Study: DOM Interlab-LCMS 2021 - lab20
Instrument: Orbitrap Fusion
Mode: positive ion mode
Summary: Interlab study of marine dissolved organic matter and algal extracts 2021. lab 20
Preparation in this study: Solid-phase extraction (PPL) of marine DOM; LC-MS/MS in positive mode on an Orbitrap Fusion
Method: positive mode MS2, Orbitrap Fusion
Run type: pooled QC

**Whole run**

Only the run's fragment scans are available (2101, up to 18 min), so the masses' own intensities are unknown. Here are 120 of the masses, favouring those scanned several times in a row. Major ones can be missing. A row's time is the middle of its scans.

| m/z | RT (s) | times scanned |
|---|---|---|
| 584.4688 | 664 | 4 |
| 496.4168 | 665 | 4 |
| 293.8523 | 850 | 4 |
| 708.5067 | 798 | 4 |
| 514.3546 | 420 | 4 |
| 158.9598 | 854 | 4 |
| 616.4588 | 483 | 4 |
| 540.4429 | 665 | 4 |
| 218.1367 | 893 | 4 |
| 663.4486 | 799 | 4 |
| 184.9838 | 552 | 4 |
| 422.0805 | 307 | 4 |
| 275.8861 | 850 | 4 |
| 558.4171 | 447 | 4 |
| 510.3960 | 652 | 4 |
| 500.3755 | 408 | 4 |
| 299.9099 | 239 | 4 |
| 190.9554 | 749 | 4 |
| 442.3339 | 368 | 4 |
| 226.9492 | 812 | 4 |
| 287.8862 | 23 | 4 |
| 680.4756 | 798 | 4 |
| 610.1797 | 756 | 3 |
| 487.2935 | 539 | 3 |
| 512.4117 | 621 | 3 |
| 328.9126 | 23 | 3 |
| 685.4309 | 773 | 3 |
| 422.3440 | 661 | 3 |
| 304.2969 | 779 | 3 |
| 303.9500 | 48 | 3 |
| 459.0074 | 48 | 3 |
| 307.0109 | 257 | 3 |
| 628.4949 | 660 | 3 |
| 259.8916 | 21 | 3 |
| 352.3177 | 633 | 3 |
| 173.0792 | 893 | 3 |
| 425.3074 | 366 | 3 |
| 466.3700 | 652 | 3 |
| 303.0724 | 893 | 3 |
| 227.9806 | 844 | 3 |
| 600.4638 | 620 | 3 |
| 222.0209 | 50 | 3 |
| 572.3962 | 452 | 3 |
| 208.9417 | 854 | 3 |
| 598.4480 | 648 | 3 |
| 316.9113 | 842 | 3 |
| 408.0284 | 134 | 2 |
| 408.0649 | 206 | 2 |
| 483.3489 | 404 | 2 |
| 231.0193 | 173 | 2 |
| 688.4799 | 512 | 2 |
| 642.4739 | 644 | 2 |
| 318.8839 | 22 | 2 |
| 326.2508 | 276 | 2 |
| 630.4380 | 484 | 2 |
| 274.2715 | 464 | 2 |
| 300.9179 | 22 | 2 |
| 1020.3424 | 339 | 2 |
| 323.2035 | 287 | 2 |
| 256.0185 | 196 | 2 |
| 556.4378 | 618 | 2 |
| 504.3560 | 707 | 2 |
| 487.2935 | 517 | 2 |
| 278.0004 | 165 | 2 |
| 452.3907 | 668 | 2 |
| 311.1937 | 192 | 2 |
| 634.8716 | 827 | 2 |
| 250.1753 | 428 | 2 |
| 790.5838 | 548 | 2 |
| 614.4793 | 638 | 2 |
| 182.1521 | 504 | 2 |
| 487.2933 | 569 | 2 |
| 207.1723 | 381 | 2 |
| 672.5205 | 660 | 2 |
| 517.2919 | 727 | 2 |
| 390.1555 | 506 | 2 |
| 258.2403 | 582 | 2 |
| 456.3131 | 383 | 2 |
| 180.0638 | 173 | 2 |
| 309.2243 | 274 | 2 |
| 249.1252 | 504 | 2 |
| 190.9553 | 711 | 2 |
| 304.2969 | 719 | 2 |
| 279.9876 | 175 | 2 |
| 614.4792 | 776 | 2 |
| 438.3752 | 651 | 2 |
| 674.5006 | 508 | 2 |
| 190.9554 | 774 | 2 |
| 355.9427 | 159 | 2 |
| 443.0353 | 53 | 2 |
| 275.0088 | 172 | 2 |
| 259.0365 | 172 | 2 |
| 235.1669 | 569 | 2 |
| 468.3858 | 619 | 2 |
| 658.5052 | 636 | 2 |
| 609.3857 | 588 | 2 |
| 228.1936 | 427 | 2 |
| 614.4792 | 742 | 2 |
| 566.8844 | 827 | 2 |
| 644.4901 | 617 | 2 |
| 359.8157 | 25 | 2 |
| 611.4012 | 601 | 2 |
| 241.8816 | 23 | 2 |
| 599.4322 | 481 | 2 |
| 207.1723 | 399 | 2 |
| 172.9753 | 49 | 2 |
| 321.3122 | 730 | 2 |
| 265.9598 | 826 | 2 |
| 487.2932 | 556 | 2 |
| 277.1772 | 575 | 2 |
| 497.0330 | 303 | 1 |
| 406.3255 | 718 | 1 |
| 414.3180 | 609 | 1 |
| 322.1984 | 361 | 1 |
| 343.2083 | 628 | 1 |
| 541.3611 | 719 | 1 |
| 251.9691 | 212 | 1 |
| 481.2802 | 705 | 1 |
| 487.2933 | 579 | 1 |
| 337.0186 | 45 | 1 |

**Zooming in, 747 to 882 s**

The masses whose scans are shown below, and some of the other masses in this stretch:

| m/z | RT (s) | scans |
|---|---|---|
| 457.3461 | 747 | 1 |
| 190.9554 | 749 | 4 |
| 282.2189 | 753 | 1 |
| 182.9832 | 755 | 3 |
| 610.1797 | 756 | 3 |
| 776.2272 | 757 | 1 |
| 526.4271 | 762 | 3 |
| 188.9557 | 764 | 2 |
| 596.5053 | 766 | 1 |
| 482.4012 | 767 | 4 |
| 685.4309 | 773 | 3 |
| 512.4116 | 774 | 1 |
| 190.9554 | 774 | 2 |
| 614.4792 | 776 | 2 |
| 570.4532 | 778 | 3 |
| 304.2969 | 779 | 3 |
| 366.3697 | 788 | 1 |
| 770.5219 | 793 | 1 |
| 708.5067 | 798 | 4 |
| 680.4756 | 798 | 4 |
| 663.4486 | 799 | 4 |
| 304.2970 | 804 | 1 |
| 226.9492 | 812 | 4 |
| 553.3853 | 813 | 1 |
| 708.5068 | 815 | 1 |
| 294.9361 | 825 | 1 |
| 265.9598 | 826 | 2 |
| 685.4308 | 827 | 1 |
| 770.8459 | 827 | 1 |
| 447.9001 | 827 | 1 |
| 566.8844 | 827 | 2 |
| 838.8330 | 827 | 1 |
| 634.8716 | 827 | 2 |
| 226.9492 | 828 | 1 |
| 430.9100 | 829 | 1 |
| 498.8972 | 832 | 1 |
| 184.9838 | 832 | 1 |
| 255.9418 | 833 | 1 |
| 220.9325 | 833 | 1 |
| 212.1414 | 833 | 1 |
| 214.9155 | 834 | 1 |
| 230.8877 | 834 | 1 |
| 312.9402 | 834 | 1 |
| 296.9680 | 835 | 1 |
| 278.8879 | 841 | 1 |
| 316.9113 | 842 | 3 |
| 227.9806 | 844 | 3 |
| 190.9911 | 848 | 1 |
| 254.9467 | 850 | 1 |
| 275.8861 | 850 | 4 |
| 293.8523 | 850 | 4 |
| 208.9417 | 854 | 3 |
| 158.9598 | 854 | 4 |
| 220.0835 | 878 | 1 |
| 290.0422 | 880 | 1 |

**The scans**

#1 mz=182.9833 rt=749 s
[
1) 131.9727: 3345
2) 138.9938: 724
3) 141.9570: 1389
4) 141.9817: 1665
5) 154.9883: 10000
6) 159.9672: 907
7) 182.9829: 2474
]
Likely inorganic or metal-containing ion. This scan alone may not settle the call.

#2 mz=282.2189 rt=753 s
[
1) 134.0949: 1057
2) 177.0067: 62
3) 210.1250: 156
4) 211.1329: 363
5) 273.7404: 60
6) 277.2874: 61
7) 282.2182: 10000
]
Ion C20H28N+, likely [M+H]+ of C20H27N; structure open. Likely class: Benzene and substituted derivatives.
Chance of each structure for C20H27N [M+H]+: N-phenyl-4-(2,4,4-trimethylpentan-2-yl)aniline, CC(C)(C)CC(C)(C)c1ccc(Nc2ccccc2)cc1, p=34%; DBDPA, CC(C)(C)c1ccc(Nc2ccc(C(C)(C)C)cc2)cc1, p=10%; 4-(2-methylheptan-2-yl)-N-phenylaniline, CCCCCC(C)(C)c1ccc(Nc2ccccc2)cc1, p=6%; not listed, p=50%
Peak formulas, by exact mass: 134.0949 C9H12N+; 210.1250 C15H16N+ loss of C5H12; 211.1329 C15H17N+•; 282.2182 precursor

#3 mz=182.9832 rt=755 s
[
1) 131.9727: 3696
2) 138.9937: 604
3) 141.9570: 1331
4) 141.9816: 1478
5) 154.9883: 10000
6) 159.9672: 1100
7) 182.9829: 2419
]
Likely inorganic or metal-containing ion.

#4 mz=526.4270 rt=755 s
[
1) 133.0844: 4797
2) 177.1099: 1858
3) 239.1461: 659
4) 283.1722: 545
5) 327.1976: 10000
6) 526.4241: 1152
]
Ion C27H60NO8+, likely [M+NH4]+ of C27H56O8; structure open. Likely class: Organooxygen compounds.
Peak formulas, by exact mass: 239.1461 C10H23O6+; 283.1722 C12H27O7+; 327.1976 C14H31O8+; 526.4241 precursor

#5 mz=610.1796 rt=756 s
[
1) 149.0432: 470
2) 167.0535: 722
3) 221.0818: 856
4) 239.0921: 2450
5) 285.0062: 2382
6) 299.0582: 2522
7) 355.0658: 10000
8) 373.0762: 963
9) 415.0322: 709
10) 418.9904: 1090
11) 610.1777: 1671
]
Likely siloxane background ion.

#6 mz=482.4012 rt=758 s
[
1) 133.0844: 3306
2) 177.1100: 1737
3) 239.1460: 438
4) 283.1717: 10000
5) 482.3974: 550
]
Ion C25H56NO7+, likely [M+NH4]+ of C25H52O7; structure open.
Chance of each structure for C25H52O7 [M+NH4]+: CCCCCCCCCCCCCOCCOCCOCCOCCOCCOCCO, p=24%; CCCCCCCCCCCC(C)OCCOCCOCCOCCOCCOCCO (in silico), p=8%; not listed, p=68%
Peak formulas, by exact mass: 239.1460 C10H23O6+; 283.1717 C12H27O7+; 482.3974 precursor

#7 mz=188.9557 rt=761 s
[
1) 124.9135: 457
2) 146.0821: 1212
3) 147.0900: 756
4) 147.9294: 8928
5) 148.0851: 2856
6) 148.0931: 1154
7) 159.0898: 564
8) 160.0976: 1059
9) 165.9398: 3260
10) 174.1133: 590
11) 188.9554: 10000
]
No formula scored well. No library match.

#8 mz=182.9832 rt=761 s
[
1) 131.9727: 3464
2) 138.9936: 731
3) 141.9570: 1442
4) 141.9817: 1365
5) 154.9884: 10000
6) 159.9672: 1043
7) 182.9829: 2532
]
Likely inorganic or metal-containing ion.

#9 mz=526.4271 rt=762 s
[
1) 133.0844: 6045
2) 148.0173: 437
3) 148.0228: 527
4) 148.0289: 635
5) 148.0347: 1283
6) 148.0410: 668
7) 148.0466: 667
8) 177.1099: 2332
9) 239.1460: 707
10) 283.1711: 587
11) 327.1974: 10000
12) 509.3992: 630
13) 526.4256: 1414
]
Ion C27H60NO8+, likely [M+NH4]+ of C27H56O8; structure open. Likely class: Organooxygen compounds.
Peak formulas, by exact mass: 239.1460 C10H23O6+; 283.1711 C12H27O7+; 327.1974 C14H31O8+; 509.3992 C27H57O8+ loss of NH3; 526.4256 precursor

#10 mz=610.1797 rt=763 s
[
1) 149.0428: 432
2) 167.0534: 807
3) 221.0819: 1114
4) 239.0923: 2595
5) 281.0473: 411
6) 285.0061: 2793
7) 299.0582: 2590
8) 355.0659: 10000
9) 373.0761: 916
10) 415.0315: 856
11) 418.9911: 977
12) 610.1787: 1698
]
Likely siloxane background ion.

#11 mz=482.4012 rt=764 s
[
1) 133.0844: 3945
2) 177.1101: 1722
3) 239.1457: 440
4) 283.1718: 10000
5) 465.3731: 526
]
Ion C25H56NO7+, likely [M+NH4]+ of C25H52O7; structure open.
Chance of each structure for C25H52O7 [M+NH4]+: CCCCCCCCCCCCCOCCOCCOCCOCCOCCOCCO, p=24%; CCCCCCCCCCCC(C)OCCOCCOCCOCCOCCOCCO (in silico), p=8%; not listed, p=68%
Peak formulas, by exact mass: 239.1457 C10H23O6+; 283.1718 C12H27O7+; 465.3731 C25H53O7+ loss of NH3

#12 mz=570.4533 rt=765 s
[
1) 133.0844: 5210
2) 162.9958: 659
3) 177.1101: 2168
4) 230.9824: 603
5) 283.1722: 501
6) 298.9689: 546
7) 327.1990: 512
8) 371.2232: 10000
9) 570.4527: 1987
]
Ion C29H64NO9+, likely [M+NH4]+ of C29H60O9; structure open. This scan alone may not settle the call.
Chance of each structure for C29H60O9 [M+NH4]+: CCCCCCCCCCCC(C)OCCOCCOCCOCCOCCOCCOCCOCCO, p=19%; CCCCCCCCCCCCCOCCOCCOCCOCCOCCOCCOCCOCCO, p=5%; not listed, p=76%
Peak formulas, by exact mass: 133.0844 C6H13O3+; 177.1101 C8H17O4+; 283.1722 C12H27O7+; 371.2232 C16H35O9+; 570.4527 precursor

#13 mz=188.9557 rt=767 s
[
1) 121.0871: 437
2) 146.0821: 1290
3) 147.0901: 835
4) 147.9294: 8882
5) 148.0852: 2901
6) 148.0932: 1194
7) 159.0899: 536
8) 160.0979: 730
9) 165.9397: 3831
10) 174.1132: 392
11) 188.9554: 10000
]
No formula scored well. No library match.

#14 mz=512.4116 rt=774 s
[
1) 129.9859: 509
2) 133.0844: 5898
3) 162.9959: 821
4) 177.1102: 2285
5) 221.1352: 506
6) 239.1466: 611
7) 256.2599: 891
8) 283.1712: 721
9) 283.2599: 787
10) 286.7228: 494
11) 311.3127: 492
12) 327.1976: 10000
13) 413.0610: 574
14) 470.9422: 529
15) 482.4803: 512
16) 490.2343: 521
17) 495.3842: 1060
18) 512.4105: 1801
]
Tentative composition C26H58NO8+.
Chance of each structure for C26H54O8 [M+NH4]+: Dodecylheptaglycol, CCCCCCCCCCCCOCCOCCOCCOCCOCCOCCOCCO, p=25%; not listed, p=75%
Peak formulas, by exact mass: 133.0844 C6H13O3+; 177.1102 C8H17O4+; 221.1352 C10H21O5+; 239.1466 C10H23O6+; 256.2599 C16H34NO+; 283.1712 C12H27O7+; 327.1976 C14H31O8+; 495.3842 C26H55O8+ loss of NH3; 512.4105 precursor

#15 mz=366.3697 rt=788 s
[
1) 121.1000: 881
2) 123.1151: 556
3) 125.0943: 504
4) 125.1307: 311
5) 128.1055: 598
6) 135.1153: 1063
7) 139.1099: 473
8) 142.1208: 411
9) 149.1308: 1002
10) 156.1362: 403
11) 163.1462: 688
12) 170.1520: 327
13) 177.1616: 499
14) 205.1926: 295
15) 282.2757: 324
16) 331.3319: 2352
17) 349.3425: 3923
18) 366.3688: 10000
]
[M+H]+ of FA 24:1 amide, C24H47NO.
Peak formulas, by exact mass: 121.1000 C9H13+; 123.1151 C9H15+; 125.0943 C8H13O+; 125.1307 C9H17+; 128.1055 C7H14NO+; 135.1153 C10H15+; 139.1099 C9H15O+; 142.1208 C8H16NO+; 149.1308 C11H17+; 156.1362 C9H18NO+; 163.1462 C12H19+; 170.1520 C10H20NO+; 177.1616 C13H21+; 282.2757 C18H36NO+ loss of C6H12; 331.3319 C24H43+ loss of H2O + NH3; 349.3425 C24H45O+ loss of NH3; 366.3688 precursor

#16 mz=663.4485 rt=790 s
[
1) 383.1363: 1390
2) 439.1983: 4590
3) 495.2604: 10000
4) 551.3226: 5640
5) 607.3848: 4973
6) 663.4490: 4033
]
Putatively Tris(2,4-di-tert-butylphenyl)phosphate (C42H63O4P, [M+H]+): CC(C)(C)c1ccc(OP(=O)(Oc2ccc(C(C)(C)C)cc2C(C)(C)C)Oc2ccc(C(C)(C)C)cc2C(C)(C)C)c(C(C)(C)C)c1.
Peak formulas, by exact mass: 383.1363 C22H24O4P+; 439.1983 C26H32O4P+; 495.2604 C30H40O4P+; 551.3226 C34H48O4P+; 663.4490 precursor

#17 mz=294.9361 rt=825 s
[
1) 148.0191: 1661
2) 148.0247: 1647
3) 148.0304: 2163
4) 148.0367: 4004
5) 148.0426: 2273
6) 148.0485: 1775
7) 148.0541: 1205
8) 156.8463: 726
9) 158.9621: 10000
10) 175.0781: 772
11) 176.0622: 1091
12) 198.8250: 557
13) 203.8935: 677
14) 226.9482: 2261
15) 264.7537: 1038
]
Likely salt cluster ion.

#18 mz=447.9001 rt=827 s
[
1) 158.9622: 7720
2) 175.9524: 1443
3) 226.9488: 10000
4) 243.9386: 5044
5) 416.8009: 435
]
Likely inorganic or metal-containing ion.

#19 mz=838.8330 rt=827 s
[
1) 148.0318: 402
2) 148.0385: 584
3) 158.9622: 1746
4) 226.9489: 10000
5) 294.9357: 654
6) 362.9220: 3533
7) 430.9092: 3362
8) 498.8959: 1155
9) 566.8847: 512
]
Likely salt cluster ion.

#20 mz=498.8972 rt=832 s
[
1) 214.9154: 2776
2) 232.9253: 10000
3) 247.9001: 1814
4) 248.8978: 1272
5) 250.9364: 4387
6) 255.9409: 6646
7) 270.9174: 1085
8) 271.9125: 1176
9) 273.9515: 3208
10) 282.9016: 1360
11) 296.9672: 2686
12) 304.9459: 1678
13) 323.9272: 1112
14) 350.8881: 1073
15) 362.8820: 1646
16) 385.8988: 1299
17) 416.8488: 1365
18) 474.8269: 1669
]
Likely salt cluster ion.

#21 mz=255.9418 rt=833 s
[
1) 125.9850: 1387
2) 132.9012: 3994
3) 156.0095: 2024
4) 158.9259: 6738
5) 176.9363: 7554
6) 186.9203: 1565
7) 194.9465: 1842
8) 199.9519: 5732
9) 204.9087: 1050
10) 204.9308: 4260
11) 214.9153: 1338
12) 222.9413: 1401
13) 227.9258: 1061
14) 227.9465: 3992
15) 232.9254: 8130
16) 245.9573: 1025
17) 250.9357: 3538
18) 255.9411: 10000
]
Mass differences fit CO to 227.9465. No formula scored well. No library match.

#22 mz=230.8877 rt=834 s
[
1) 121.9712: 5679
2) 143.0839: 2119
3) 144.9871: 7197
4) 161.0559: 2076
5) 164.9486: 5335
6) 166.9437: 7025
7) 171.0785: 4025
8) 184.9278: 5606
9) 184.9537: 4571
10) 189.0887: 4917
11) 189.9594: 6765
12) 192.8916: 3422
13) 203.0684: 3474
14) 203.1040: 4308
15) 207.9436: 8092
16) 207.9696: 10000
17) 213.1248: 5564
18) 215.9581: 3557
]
No formula scored well. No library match.

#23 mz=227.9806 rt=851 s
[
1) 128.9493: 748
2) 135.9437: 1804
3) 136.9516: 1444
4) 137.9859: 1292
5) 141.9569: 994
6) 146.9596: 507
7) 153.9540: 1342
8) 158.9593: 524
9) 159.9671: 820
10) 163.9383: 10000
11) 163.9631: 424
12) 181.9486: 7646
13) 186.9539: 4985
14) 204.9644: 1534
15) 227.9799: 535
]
Likely inorganic or metal-containing ion.

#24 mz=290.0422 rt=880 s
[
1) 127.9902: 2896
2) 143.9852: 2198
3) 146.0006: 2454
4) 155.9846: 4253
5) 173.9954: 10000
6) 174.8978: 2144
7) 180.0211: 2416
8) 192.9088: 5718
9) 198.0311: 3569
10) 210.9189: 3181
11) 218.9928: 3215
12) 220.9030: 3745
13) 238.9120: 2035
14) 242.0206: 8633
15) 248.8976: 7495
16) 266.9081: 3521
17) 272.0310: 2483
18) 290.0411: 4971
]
Likely iron adduct ion: FeC7H21NO5Cl+.

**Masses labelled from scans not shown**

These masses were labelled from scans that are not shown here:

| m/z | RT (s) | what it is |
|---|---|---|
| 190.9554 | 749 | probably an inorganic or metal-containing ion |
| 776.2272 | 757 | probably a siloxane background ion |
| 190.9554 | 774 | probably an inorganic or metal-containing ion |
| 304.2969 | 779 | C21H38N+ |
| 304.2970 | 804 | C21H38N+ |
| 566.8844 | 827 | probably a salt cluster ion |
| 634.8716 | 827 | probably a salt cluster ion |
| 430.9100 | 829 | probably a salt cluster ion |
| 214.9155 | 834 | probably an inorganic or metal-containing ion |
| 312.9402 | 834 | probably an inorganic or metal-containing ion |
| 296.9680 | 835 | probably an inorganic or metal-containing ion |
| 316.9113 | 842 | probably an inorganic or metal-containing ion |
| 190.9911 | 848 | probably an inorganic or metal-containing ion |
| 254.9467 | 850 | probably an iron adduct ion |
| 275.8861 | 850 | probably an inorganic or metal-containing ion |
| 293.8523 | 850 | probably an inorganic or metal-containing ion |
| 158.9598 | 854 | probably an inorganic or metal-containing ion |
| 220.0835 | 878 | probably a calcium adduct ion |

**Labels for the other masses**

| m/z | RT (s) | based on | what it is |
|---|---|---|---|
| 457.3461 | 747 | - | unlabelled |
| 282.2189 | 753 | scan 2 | probably C20H27N [M+H]+ |
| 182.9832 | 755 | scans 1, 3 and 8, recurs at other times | probably an inorganic or metal-containing ion (perhaps background, or a peak's tail) |
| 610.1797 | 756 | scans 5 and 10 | probably a siloxane background ion |
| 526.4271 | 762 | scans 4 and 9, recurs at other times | probably C27H56O8 [M+NH4]+ (perhaps background, or a peak's tail) |
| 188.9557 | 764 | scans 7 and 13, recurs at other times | unlabelled (perhaps background, or a peak's tail) |
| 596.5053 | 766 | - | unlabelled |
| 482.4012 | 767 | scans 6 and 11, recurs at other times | probably C25H52O7 [M+NH4]+ (perhaps background, or a peak's tail) |
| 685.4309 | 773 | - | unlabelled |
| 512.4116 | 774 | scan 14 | tentatively C26H58NO8+ |
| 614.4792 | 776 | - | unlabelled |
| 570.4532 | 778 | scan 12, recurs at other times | probably C29H60O9 [M+NH4]+ (perhaps background, or a peak's tail) |
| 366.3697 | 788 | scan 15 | FA 24:1 amide, C24H47NO [M+H]+, usually a lab contaminant |
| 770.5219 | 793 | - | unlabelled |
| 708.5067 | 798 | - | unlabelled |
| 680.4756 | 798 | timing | probably [M+NH4]+ of the molecule that gives 663.4486 (putatively Tris(2,4-di-tert-butylphenyl)phosphate), usually a lab contaminant |
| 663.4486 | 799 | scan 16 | putatively Tris(2,4-di-tert-butylphenyl)phosphate, C42H63O4P [M+H]+, usually a lab contaminant |
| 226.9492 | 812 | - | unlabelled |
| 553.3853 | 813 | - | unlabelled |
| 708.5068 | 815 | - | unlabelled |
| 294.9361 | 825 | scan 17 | probably a salt cluster ion |
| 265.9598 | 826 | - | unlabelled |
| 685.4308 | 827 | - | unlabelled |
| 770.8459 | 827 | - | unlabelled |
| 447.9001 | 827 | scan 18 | probably an inorganic or metal-containing ion |
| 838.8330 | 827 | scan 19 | probably a salt cluster ion |
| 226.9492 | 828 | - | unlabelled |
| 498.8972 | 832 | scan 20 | probably a salt cluster ion |
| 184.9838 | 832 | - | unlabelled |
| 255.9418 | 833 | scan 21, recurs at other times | unlabelled (perhaps background, or a peak's tail) |
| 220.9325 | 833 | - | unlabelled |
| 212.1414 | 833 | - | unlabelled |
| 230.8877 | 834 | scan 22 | unlabelled |
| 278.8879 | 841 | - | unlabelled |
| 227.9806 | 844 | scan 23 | probably an inorganic or metal-containing ion |
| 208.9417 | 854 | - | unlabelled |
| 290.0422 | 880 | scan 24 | probably an iron adduct ion |

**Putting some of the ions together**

- At 799 s, 2 masses probably come from one molecule, putatively Tris(2,4-di-tert-butylphenyl)phosphate (C42H63O4P), usually a lab contaminant: 663.4486 [M+H]+ and 680.4756 [M+NH4]+.